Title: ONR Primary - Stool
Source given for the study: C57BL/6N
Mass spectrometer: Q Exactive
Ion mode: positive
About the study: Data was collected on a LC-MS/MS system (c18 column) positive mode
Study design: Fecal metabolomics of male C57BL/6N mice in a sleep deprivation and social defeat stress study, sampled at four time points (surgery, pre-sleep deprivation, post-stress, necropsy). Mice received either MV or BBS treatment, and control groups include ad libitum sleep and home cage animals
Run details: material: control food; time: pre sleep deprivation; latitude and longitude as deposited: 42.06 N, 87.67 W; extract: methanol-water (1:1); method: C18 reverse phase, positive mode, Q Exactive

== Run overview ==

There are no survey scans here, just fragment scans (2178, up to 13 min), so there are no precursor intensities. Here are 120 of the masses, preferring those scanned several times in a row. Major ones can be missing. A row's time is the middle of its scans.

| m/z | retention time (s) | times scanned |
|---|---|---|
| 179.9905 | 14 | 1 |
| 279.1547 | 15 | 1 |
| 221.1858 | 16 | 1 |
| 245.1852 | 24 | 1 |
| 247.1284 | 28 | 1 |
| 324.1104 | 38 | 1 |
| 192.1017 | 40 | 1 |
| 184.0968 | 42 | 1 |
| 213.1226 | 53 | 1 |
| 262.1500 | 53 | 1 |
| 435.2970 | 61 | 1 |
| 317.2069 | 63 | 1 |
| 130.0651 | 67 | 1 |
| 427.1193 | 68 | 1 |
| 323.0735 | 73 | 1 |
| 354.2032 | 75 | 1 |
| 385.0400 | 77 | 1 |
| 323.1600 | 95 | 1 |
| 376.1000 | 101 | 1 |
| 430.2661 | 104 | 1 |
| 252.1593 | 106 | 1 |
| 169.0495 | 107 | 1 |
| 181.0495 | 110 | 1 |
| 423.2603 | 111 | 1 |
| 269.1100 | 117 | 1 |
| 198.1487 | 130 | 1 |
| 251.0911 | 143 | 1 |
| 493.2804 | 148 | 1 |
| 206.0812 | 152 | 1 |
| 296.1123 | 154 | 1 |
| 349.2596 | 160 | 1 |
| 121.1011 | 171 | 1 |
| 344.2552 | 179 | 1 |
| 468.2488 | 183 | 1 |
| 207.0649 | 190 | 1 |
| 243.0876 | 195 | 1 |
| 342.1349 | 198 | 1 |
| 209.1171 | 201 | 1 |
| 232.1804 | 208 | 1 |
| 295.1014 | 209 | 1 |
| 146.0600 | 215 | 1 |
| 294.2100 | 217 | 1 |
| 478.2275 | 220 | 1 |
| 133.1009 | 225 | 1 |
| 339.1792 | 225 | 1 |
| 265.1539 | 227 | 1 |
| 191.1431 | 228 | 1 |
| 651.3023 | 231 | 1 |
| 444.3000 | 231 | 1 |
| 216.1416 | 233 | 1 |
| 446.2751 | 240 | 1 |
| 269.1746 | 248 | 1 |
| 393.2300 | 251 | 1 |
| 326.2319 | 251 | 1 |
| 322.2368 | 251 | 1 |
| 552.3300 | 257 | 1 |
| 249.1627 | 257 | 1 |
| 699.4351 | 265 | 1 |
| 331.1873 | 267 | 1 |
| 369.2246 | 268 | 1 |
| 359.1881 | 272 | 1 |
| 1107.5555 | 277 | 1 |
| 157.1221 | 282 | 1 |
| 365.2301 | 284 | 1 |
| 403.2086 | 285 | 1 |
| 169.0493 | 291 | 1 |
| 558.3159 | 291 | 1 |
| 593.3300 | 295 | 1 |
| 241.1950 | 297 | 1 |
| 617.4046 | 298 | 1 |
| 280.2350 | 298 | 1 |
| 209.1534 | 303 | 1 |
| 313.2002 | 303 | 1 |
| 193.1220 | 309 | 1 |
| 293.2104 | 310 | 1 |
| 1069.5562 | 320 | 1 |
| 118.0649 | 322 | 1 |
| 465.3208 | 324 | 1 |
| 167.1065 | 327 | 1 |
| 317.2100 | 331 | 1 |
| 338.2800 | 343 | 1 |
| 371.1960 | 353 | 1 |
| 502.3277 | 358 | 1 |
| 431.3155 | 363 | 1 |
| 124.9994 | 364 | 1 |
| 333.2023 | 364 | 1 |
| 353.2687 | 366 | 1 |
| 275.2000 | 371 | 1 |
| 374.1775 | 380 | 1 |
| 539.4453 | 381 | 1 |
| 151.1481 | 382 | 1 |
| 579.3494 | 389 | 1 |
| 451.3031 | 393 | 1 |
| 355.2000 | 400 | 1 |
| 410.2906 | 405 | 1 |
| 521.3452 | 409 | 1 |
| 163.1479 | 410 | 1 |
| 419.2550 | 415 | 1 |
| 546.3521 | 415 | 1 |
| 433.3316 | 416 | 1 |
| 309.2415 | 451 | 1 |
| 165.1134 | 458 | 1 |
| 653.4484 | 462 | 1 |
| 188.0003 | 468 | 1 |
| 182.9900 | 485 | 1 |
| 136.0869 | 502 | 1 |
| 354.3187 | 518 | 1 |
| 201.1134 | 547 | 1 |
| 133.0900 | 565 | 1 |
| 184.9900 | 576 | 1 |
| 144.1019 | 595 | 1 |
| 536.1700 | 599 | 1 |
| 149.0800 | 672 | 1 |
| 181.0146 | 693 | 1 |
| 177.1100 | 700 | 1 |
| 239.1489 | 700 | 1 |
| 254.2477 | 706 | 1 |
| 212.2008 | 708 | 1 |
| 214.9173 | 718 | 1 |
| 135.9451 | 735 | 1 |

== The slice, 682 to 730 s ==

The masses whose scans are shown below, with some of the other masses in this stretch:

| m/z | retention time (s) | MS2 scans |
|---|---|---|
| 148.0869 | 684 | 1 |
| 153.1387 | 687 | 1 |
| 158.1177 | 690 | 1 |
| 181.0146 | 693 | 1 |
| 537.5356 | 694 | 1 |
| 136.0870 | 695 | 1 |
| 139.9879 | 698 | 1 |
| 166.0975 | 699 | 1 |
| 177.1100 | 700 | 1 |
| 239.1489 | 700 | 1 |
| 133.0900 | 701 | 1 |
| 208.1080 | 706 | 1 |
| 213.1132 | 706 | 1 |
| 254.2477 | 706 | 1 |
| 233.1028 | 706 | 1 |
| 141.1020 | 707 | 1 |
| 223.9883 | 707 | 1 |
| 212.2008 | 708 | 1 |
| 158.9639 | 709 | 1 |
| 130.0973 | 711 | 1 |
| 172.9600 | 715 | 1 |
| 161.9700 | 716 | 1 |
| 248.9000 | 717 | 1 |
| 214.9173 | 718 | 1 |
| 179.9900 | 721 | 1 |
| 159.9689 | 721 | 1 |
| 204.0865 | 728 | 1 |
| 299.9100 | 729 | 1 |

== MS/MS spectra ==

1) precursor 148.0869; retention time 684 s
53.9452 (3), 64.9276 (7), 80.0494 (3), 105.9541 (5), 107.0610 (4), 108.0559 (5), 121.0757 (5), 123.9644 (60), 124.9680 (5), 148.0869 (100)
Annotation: Likely formula C8H9N3 ([M+H]+, ion C8H10N3+).

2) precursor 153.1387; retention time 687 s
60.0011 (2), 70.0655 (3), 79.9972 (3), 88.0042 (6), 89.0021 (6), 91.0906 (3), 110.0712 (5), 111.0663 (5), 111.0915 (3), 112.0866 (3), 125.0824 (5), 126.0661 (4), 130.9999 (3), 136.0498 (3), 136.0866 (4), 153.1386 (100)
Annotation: Ion formula probably C9H17N2+. A better scan would help confirm this.

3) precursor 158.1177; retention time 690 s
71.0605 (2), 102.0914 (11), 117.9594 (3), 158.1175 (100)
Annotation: Likely formula C8H15NO2 ([M+H]+, ion C8H16NO2+). Estimated probability 0.82.
Annotated peaks:
158.1175 precursor
102.0914 C5H12NO+ loss of C3H4O

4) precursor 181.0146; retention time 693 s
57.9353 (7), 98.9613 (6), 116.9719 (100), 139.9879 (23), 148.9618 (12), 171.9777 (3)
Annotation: Likely inorganic or metal-containing ion. Estimated probability 0.80.

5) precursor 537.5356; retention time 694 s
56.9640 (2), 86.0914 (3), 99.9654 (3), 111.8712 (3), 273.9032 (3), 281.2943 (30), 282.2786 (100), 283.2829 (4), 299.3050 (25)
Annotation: Tentatively N-[2-(hexadecanoylamino)ethyl]hexadecanamide, CCCCCCCCCCCCCCCC(=O)NCCNC(=O)CCCCCCCCCCCCCCC or a related isomer (C34H68N2O2, [M+H]+). Estimated probability 0.68. Likely class: Fatty Acyls.
Annotated peaks:
299.3050 C18H39N2O+
282.2786 C18H36NO+
281.2943 C18H37N2+

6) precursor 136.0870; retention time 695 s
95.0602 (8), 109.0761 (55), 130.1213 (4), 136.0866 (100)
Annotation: Likely formula C7H9N3 ([M+H]+, ion C7H10N3+). Estimated probability 0.86.
Structure candidates for C7H9N3 [M+H]+, most likely first:
24% 6,7-dihydro-5H-cyclopenta[d]pyrimidin-4-amine, Nc1ncnc2c1CCC2
3% 2,6-dimethyl-5-methylidenepyrimidin-4-imine, C=C1C(=N)N=C(C)N=C1C
73% other
Annotated peaks:
136.0866 precursor
109.0761 C6H9N2+ loss of HCN
95.0602 C5H7N2+ loss of C2H3N

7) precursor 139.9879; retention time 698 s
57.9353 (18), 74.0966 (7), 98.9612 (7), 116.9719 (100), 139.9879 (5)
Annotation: Likely inorganic or metal-containing ion. A better scan would help confirm this. Estimated probability 0.78.

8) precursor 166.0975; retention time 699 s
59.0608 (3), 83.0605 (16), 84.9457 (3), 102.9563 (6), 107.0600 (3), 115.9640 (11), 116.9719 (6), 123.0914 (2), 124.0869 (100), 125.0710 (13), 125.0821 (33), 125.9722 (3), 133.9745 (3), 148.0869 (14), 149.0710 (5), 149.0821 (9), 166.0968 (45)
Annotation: Likely formula C8H11N3O ([M+H]+, ion C8H12N3O+). Estimated probability 0.87.
Structure candidates for C8H11N3O [M+H]+, most likely first:
9% N-(2,5-dimethylpyrimidin-4-yl)acetamide, CC(=O)Nc1nc(C)ncc1C (in silico)
4% CC(=O)Nc1cnc(C)nc1C (in silico)
4% CC(=O)Nc1nc(C)cnc1C (in silico)
83% other
Annotated peaks:
166.0968 precursor
149.0710 C8H9N2O+ loss of NH3
148.0869 C8H10N3+ loss of H2O
125.0710 C6H9N2O+ loss of C2H3N
124.0869 C6H10N3+ loss of C2H2O
83.0605 C4H7N2+ loss of C4H5NO

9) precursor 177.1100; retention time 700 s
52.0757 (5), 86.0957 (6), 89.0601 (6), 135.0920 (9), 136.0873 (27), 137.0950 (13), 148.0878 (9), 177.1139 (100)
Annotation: Unknown.

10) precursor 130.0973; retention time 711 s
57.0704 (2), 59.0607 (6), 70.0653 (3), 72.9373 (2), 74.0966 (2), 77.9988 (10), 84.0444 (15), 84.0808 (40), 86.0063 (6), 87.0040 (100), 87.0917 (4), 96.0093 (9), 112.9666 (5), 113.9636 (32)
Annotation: Ion formula probably C5H12N3O+. Another ion of the same compound would help confirm this. Some main peaks are unassigned, so the spectrum may be mixed.

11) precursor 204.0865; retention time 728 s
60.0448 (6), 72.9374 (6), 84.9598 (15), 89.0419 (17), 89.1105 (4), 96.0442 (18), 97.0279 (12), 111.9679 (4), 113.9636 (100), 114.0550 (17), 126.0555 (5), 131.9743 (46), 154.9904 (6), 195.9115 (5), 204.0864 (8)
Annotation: Ion formula probably C8H14NO5+. Another ion of the same compound would help confirm this. Some main peaks are unassigned, so the spectrum may be mixed.

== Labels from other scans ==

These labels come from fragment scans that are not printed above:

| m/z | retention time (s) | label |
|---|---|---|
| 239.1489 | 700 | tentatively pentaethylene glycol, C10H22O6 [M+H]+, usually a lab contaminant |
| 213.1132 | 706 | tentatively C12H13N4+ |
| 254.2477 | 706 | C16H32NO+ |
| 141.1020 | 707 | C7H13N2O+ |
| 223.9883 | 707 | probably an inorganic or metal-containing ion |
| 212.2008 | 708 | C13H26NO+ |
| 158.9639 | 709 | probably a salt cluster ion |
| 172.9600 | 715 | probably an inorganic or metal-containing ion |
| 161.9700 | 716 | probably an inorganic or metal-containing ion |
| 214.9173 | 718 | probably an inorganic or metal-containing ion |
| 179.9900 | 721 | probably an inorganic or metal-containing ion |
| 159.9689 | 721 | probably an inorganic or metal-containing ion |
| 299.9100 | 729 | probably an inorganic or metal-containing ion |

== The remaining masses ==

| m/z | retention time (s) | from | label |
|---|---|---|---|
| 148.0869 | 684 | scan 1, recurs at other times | probably C8H9N3 [M+H]+ (perhaps background, or a peak's tail) |
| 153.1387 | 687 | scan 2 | tentatively C9H17N2+ |
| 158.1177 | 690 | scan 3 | probably C8H15NO2 [M+H]+ |
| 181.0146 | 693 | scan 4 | probably an inorganic or metal-containing ion |
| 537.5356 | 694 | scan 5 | tentatively N-[2-(hexadecanoylamino)ethyl]hexadecanamide or an isomer, C34H68N2O2 [M+H]+, usually a lab contaminant |
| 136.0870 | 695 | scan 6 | probably C7H9N3 [M+H]+ |
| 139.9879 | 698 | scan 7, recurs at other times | probably an inorganic or metal-containing ion (perhaps background, or a peak's tail) |
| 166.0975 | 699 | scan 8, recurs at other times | probably C8H11N3O [M+H]+ (perhaps background, or a peak's tail) |
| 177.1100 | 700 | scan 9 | unknown |
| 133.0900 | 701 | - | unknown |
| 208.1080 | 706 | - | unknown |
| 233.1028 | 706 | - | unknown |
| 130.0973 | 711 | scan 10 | tentatively C5H12N3O+ (the spectrum may be mixed) |
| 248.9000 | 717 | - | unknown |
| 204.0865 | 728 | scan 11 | tentatively C8H14NO5+ (the spectrum may be mixed) |